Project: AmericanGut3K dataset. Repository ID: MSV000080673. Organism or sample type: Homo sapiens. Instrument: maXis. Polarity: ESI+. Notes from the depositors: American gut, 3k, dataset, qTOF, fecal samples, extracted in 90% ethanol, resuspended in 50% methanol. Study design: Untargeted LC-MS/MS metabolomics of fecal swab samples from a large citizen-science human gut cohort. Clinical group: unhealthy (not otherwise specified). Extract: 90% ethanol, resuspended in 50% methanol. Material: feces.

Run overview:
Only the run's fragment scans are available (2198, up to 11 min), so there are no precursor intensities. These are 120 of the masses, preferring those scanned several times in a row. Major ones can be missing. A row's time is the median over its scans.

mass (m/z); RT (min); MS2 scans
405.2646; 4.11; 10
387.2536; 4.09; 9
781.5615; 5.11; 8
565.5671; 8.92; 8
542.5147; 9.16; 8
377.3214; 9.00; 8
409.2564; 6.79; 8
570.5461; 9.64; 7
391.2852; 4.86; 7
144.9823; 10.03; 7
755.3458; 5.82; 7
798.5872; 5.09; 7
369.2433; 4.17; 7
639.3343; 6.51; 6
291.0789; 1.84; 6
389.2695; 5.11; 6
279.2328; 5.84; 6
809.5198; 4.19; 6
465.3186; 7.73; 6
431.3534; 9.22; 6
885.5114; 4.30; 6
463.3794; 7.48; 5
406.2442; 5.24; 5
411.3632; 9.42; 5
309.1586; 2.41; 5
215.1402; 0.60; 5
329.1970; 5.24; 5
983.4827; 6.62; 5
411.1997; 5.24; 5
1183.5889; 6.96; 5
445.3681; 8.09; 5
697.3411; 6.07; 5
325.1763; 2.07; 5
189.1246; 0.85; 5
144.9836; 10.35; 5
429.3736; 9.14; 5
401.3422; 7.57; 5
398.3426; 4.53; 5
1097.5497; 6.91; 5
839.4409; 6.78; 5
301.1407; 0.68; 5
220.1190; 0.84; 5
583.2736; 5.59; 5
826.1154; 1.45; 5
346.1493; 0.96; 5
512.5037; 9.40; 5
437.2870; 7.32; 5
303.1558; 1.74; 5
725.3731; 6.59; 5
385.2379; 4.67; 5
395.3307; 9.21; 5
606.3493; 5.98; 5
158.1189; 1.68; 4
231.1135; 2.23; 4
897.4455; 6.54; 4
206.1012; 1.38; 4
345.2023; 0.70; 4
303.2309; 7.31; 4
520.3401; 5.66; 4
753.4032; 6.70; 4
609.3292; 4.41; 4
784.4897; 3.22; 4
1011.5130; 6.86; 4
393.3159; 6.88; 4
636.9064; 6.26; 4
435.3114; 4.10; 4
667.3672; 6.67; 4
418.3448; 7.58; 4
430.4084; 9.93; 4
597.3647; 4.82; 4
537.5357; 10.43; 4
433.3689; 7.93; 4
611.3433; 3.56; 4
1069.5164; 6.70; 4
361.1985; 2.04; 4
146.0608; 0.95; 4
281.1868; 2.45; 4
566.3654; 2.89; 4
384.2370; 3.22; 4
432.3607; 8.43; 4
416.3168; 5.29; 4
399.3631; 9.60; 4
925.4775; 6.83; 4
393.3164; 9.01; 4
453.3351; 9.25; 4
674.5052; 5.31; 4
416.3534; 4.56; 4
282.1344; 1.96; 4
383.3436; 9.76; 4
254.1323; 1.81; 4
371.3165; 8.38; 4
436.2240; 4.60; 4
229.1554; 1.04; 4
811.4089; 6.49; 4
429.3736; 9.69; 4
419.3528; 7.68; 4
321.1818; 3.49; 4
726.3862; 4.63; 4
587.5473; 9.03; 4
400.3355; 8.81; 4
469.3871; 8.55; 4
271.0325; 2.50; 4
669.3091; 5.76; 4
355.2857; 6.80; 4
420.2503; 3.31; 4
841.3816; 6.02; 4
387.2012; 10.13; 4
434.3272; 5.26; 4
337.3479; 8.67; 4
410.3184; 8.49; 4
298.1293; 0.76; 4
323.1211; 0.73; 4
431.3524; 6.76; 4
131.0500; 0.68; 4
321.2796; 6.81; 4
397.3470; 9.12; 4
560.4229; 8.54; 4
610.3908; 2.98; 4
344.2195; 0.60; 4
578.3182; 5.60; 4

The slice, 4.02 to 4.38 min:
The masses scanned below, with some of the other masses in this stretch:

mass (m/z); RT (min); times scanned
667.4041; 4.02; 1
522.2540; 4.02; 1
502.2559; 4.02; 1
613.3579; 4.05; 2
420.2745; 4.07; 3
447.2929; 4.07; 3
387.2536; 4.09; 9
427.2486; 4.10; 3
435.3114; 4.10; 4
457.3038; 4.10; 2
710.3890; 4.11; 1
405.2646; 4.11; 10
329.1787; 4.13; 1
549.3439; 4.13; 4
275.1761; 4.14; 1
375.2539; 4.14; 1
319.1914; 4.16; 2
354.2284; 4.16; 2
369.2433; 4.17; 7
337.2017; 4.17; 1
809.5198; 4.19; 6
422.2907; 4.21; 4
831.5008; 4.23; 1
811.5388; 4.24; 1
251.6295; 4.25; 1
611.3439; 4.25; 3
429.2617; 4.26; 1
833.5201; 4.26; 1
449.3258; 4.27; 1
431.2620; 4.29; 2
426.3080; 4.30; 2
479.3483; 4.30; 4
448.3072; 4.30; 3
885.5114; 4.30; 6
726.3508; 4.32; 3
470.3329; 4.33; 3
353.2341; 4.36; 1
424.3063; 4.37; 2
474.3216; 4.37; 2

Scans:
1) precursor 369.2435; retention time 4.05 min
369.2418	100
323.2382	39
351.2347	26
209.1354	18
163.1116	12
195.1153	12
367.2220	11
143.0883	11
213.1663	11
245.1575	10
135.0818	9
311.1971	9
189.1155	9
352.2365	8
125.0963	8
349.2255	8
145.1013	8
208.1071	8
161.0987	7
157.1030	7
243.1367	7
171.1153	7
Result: Ion formula probably C24H33O3+.

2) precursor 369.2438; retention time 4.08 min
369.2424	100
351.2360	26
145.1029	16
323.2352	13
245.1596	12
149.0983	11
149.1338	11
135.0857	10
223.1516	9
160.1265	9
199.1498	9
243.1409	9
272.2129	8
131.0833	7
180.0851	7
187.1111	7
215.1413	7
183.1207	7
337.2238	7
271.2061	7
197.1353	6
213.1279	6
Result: Ion formula probably C24H33O3+.

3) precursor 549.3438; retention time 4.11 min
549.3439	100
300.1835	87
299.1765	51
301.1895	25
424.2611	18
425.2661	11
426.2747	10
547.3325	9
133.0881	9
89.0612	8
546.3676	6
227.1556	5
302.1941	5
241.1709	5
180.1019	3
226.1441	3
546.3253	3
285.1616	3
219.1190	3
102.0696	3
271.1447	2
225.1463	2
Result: C32H45N4O4+; most likely C32H44N4O4 as [M+H]+. No structure assigned. Class: Tetrapyrroles and derivatives. A better scan would help confirm this.
Peak formulas, by exact mass:
- 227.1556: C15H19N2+
- 241.1709: C16H21N2+
- 299.1765: C18H23N2O2+
- 300.1835: C18H24N2O2+•
- 424.2611: C25H34N3O3+
- 426.2747: C25H36N3O3+
- 549.3439: C32H45N4O4+ (precursor)

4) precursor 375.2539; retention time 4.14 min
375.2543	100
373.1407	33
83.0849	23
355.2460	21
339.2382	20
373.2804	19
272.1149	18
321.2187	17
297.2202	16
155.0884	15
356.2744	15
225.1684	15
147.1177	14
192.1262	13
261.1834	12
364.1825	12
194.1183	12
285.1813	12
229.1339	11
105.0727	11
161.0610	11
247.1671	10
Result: Ion formula probably C23H35O4+.

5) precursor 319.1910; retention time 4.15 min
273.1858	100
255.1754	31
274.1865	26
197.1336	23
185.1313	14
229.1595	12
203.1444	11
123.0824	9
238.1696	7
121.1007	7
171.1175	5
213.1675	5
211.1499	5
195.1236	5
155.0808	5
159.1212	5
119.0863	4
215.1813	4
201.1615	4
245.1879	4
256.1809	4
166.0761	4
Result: C19H27O4+; most likely C19H26O4 as [M+H]+. No structure assigned.
Peak formulas, by exact mass:
- 119.0863: C9H11+
- 171.1175: C13H15+
- 197.1336: C15H17+
- 203.1444: C14H19O+
- 211.1499: C16H19+
- 215.1813: C16H23+
- 229.1595: C16H21O+ (C3H6O3 lost)
- 255.1754: C18H23O+ (CH2O2 + H2O lost)
- 273.1858: C18H25O2+ (CH2O2 lost)

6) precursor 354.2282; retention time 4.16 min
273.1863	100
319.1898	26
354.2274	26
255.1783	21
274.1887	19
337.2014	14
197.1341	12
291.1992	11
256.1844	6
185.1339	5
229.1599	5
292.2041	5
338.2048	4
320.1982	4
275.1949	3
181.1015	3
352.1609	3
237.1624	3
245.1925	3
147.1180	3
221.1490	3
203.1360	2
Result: C19H32NO5+; most likely C19H28O5 as [M+NH4]+. No structure assigned.
Peak formulas, by exact mass:
- 185.1339: C14H17+
- 229.1599: C16H21O+
- 273.1863: C18H25O2+
- 337.2014: C19H29O5+ (NH3 lost)
- 354.2274: C19H32NO5+ (precursor)

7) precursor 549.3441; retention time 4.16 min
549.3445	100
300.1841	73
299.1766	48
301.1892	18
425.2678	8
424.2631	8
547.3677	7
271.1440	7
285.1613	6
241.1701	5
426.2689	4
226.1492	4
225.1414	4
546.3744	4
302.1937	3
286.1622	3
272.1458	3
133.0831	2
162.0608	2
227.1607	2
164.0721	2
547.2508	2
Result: C32H45N4O4+; most likely C32H44N4O4 as [M+H]+. No structure assigned. Class: Tetrapyrroles and derivatives. A better scan would help confirm this.
Peak formulas, by exact mass:
- 241.1701: C16H21N2+
- 271.1440: C16H19N2O2+
- 285.1613: C17H21N2O2+
- 299.1766: C18H23N2O2+
- 300.1841: C18H24N2O2+•
- 425.2678: C25H35N3O3+•
- 549.3445: C32H45N4O4+ (precursor)

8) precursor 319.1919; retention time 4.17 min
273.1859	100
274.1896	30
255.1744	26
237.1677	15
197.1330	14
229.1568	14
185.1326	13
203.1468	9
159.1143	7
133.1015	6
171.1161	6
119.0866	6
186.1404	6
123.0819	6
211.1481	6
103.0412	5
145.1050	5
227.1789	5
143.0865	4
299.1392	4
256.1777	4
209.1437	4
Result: Appears at about the same time as scan 6, and the two masses fit one molecule, C19H28O5, as [M+NH4]+ there and [M+H-H2O]+ here. So this ion is probably C19H27O4+.
Peak formulas, by exact mass:
- 119.0866: C9H11+
- 123.0819: C8H11O+
- 133.1015: C10H13+
- 143.0865: C11H11+
- 185.1326: C14H17+
- 197.1330: C15H17+
- 211.1481: C16H19+
- 255.1744: C18H23O+ (CH2O2 + H2O lost)
- 273.1859: C18H25O2+ (CH2O2 lost)

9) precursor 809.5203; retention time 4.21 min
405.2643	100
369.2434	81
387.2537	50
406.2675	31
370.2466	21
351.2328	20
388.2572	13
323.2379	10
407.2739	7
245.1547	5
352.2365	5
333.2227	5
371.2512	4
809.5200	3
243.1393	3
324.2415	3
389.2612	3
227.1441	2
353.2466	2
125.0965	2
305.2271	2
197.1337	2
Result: Composition C48H73O10+; not identified further. Class: Steroids and steroid derivatives.
Peak formulas, by exact mass:
- 245.1547: C16H21O2+
- 323.2379: C23H31O+
- 333.2227: C24H29O+
- 351.2328: C24H31O2+
- 369.2434: C24H33O3+
- 387.2537: C24H35O4+
- 405.2643: C24H37O5+
- 407.2739: C31H35+
- 809.5200: C48H73O10+ (precursor)

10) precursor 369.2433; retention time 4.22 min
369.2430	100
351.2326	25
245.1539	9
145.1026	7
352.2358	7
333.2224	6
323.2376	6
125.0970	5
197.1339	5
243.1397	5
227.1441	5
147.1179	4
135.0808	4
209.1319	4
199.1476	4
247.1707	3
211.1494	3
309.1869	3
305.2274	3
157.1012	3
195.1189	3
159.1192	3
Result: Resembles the [M+H-2H2O]+ spectrum of 3-alpha-7-beta-12-keto (CC(CCC(=O)O)C1CCC2C3C(O)CC4CC(O)CCC4(C)C3CC(=O)C12C, m/z 371.2581); the precursor differs by -H2. Ion formula C24H33O3+. The link is tentative.
Peak formulas, by exact mass:
- 145.1026: C11H13+
- 147.1179: C11H15+
- 157.1012: C12H13+
- 195.1189: C15H15+
- 197.1339: C15H17+
- 211.1494: C16H19+
- 227.1441: C16H19O+
- 243.1397: C16H19O2+
- 245.1539: C16H21O2+
- 305.2274: C23H29+ (CH2O2 + H2O lost)
- 323.2376: C23H31O+ (CH2O2 lost)
- 333.2224: C24H29O+ (2 H2O lost)
- 351.2326: C24H31O2+ (H2O lost)
- 369.2430: C24H33O3+ (precursor)

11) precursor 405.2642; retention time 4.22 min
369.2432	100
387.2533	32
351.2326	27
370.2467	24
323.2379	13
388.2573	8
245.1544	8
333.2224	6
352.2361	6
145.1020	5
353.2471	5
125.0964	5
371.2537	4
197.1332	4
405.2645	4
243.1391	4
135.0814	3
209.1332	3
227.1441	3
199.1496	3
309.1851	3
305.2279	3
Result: C24H36O5, [M+H]+: 3a-7,12-diketo-cholanic-acid or an isomer (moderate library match). CC(CCC(=O)O)C1CCC2C3C(=O)CC4CC(O)CCC4(C)C3CC(=O)C12C The spectrum does not separate it from CC(CCC(=O)O)C1CCC2C3C(=O)C(=O)C4CC(O)CCC4(C)C3CCC12C. Belongs to Lipids and lipid-like molecules > Steroids and steroid derivatives.
Peak formulas, by exact mass:
- 197.1332: C15H17+
- 199.1496: C15H19+
- 243.1391: C16H19O2+
- 305.2279: C23H29+
- 309.1851: C21H25O2+
- 323.2379: C23H31O+
- 333.2224: C24H29O+
- 351.2326: C24H31O2+ (3 H2O lost)
- 369.2432: C24H33O3+ (2 H2O lost)
- 387.2533: C24H35O4+ (H2O lost)
- 405.2645: C24H37O5+ (precursor)

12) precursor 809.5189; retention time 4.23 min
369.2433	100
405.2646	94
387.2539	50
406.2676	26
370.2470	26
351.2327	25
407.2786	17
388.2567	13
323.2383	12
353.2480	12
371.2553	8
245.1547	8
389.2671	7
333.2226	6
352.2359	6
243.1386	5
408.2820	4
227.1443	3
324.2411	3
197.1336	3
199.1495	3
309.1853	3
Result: Comes out with scan 11, and together they fit one molecule, C24H36O5, as [M+H]+ there and [2M+H]+ here. So this ion is probably C48H73O10+.
Peak formulas, by exact mass:
- 243.1386: C16H19O2+
- 245.1547: C16H21O2+
- 323.2383: C23H31O+
- 333.2226: C24H29O+
- 351.2327: C24H31O2+
- 353.2480: C24H33O2+
- 369.2433: C24H33O3+
- 387.2539: C24H35O4+
- 405.2646: C24H37O5+

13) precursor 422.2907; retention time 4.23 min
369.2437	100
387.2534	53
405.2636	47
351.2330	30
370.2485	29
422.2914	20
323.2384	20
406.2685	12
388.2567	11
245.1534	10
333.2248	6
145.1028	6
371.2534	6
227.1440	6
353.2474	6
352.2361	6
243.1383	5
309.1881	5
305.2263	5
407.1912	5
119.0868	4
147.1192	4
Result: [M+NH4]+ of C24H36O5; probably 3a-7,12-diketo-cholanic-acid, CC(CCC(=O)O)C1CCC2C3C(=O)CC4CC(O)CCC4(C)C3CC(=O)C12C or a near isomer. Class: Steroids and steroid derivatives.
Peak formulas, by exact mass:
- 119.0868: C9H11+
- 145.1028: C11H13+
- 227.1440: C16H19O+
- 245.1534: C16H21O2+
- 305.2263: C23H29+
- 309.1881: C21H25O2+
- 323.2384: C23H31O+
- 333.2248: C24H29O+
- 351.2330: C24H31O2+
- 369.2437: C24H33O3+ (2 H2O + NH3 lost)
- 387.2534: C24H35O4+ (H2O + NH3 lost)
- 405.2636: C24H37O5+ (NH3 lost)
- 422.2914: C24H40NO5+ (precursor)
Chance of each structure for C24H36O5 [M+NH4]+:
- 3a-7,12-diketo-cholanic-acid, CC(CCC(=O)O)C1CCC2C3C(=O)CC4CC(O)CCC4(C)C3CC(=O)C12C: 0.38
- 3alpha-Hydroxy-1,7-dioxo-5beta-cholan-24-oic Acid, CC(CCC(=O)O)C1CCC2C3C(=O)CC4CC(O)CC(=O)C4(C)C3CCC12C: 0.06
- CC12CCC(O)CC1CC(=O)C1(C)C2CC(=O)C2(C)C(CCCC(=O)O)CCC21: 0.03
- none of these: 0.53

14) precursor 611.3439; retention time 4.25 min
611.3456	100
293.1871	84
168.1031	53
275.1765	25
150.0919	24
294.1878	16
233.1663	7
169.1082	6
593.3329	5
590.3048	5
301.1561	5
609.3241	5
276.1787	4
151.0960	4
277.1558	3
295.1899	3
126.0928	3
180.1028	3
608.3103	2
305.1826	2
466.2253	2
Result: C33H47N4O7+; most likely C33H46N4O7 as [M+H]+. No structure assigned. Class: Tetrapyrroles and derivatives.
Peak formulas, by exact mass:
- 150.0919: C9H12NO+
- 168.1031: C9H14NO2+
- 233.1663: C14H21N2O+
- 275.1765: C16H23N2O2+
- 293.1871: C16H25N2O3+
- 301.1561: C17H21N2O3+
- 593.3329: C33H45N4O6+ (H2O lost)
- 611.3456: C33H47N4O7+ (precursor)

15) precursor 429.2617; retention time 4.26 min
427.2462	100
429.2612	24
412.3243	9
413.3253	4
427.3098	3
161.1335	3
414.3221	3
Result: Ion formula probably C24H38NaO5+.

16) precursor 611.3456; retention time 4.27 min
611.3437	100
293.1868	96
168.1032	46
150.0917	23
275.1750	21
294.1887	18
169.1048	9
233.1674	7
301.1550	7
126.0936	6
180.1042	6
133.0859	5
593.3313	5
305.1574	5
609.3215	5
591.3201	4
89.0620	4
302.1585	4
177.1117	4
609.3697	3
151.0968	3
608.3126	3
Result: C33H47N4O7+; most likely C33H46N4O7 as [M+H]+. No structure assigned. Class: Tetrapyrroles and derivatives. A better scan would help confirm this.
Peak formulas, by exact mass:
- 150.0917: C9H12NO+
- 168.1032: C9H14NO2+
- 233.1674: C14H21N2O+
- 275.1750: C16H23N2O2+
- 293.1868: C16H25N2O3+
- 301.1550: C17H21N2O3+
- 611.3437: C33H47N4O7+ (precursor)

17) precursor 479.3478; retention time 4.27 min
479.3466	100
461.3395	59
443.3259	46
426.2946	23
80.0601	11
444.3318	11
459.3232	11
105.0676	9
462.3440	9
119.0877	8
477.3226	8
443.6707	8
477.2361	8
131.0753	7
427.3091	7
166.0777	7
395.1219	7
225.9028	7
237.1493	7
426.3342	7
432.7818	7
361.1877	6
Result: Precursor loses H2O to 461.3395.

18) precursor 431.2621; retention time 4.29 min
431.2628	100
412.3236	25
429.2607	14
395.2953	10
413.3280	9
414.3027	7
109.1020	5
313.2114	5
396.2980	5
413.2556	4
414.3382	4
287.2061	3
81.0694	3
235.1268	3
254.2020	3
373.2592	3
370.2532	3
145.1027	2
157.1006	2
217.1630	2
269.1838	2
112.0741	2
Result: Ion formula probably C20H40NaO8+. This ion alone may not settle the call.

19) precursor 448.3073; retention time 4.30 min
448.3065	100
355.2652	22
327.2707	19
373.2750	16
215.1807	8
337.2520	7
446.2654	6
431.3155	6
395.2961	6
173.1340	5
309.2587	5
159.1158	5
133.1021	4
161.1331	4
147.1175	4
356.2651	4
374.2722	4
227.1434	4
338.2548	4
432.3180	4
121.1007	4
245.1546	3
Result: Composition C26H42NO5+; not identified further. Class: Steroids and steroid derivatives.
Peak formulas, by exact mass:
- 133.1021: C10H13+
- 147.1175: C11H15+
- 161.1331: C12H17+
- 173.1340: C13H17+
- 215.1807: C16H23+
- 227.1434: C16H19O+
- 245.1546: C16H21O2+
- 309.2587: C23H33+
- 327.2707: C23H35O+
- 355.2652: C24H35O2+ (C2H7NO3 lost)
- 373.2750: C24H37O3+ (C2H5NO2 lost)
- 374.2722: C23H36NO3+ (C3H6O2 lost)
- 448.3065: C26H42NO5+ (precursor)

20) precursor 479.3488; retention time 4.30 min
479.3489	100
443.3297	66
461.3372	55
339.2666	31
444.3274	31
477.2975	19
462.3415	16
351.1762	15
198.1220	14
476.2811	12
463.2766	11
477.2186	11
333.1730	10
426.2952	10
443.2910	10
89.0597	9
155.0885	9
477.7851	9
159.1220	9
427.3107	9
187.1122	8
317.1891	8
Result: Composition C27H47N2O5+; not identified further.

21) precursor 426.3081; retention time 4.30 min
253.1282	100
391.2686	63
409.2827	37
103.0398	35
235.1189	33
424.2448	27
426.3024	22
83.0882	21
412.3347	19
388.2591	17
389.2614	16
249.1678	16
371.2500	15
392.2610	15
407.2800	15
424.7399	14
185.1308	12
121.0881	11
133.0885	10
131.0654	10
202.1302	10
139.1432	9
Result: Precursor loses NH3 to 409.2827. By mass alone: 103.0398 C4H7O3+. Formula candidates: C20H44NO8+ 0.12.

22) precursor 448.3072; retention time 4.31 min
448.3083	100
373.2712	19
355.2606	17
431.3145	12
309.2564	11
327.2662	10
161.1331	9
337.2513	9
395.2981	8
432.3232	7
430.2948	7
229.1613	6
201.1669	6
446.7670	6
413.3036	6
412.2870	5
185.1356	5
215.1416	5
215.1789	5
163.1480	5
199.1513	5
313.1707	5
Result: Composition C26H42NO5+; not identified further.

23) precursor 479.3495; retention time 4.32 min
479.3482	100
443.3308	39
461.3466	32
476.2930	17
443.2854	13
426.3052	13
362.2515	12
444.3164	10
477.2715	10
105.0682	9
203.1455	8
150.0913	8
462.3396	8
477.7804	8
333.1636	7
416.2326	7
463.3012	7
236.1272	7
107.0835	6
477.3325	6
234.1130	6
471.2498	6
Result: Ion formula probably C27H47N2O5+. A better scan would help confirm this.

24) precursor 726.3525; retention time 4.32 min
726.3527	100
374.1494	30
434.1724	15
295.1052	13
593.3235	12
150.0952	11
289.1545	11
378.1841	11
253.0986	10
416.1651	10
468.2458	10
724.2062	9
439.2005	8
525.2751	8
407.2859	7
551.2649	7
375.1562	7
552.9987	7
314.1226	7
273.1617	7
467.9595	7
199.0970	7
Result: No confident match or formula.

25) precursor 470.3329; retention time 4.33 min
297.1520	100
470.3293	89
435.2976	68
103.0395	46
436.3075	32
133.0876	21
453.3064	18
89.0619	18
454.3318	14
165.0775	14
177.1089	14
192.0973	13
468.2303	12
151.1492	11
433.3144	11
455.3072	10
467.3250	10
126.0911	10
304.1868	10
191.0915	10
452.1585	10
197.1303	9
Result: Precursor loses NH3 to 453.3064, H2O + NH3 to 435.2976. By mass alone: 151.1492 C11H19+, 133.0876 C6H13O3+, 103.0395 C4H7O3+. Commonly read as 133.0876 (polyethylene glycol unit), though other structures fit.

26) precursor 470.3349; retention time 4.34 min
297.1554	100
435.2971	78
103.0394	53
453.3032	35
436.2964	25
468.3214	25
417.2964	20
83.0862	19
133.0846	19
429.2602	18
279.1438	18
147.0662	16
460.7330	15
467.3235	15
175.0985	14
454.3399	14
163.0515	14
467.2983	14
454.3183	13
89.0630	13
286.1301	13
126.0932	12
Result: By mass alone: 103.0394 C4H7O3+, 83.0862 C6H11+.

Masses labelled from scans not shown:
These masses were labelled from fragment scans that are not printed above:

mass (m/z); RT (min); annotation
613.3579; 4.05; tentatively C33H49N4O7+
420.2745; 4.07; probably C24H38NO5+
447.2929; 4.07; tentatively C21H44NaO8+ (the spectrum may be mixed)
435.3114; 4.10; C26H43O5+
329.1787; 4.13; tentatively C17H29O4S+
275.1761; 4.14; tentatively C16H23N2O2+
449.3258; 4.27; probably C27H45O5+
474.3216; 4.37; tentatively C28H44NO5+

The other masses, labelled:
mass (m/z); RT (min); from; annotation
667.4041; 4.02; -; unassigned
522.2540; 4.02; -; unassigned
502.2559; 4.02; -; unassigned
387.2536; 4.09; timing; probably [M+H-H2O]+ of the molecule that gives 405.2646 (tentatively 3a-7,12-diketo-cholanic-acid or an isomer)
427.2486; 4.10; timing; probably [M+Na]+ of the molecule that gives 405.2646 (tentatively 3a-7,12-diketo-cholanic-acid or an isomer)
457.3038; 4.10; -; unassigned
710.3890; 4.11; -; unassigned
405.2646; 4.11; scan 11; tentatively 3a-7,12-diketo-cholanic-acid or an isomer, C24H36O5 [M+H]+
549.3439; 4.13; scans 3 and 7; probably C32H44N4O4 [M+H]+
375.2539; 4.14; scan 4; tentatively C23H35O4+
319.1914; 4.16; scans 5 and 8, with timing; probably [M+H-H2O]+ of the molecule that gives 354.2284 (C19H28O5)
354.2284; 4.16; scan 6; probably C19H28O5 [M+NH4]+
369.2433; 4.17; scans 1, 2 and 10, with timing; probably [M+H-2H2O]+ of the molecule that gives 422.2907 (likely 3a-7,12-diketo-cholanic-acid or an isomer)
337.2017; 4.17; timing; probably [M+H]+ of the molecule that gives 354.2284 (C19H28O5)
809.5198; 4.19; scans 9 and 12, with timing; probably [2M+H]+ of the molecule that gives 422.2907 (likely 3a-7,12-diketo-cholanic-acid or an isomer)
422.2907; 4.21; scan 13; likely 3a-7,12-diketo-cholanic-acid or an isomer, C24H36O5 [M+NH4]+
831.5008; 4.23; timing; probably [2M+Na]+ of the molecule that gives 422.2907 (likely 3a-7,12-diketo-cholanic-acid or an isomer)
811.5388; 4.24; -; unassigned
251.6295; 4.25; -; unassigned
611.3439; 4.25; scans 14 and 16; probably C33H46N4O7 [M+H]+
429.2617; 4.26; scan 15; tentatively C24H38NaO5+
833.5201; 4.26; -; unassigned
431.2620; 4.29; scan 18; tentatively C20H40NaO8+
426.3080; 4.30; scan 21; unassigned
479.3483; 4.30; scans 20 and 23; probably C27H47N2O5+
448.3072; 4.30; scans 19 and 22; C26H42NO5+
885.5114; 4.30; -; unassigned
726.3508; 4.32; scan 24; unassigned
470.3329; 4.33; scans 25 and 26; unassigned
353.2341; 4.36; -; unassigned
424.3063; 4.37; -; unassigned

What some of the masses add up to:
- At 4.11 min, 3 masses probably come from one molecule, tentatively 3a-7,12-diketo-cholanic-acid or an isomer (C24H36O5): 405.2646 [M+H]+, 427.2486 [M+Na]+ and 387.2536 [M+H-H2O]+.
- At 4.16 min, 3 masses probably come from one molecule, C19H28O5: 354.2284 [M+NH4]+, 337.2017 [M+H]+ and 319.1914 [M+H-H2O]+.
- At 4.21 min, 4 masses probably come from one molecule, likely 3a-7,12-diketo-cholanic-acid or an isomer (C24H36O5): 422.2907 [M+NH4]+, 369.2433 [M+H-2H2O]+, 809.5198 [2M+H]+ and 831.5008 [2M+Na]+.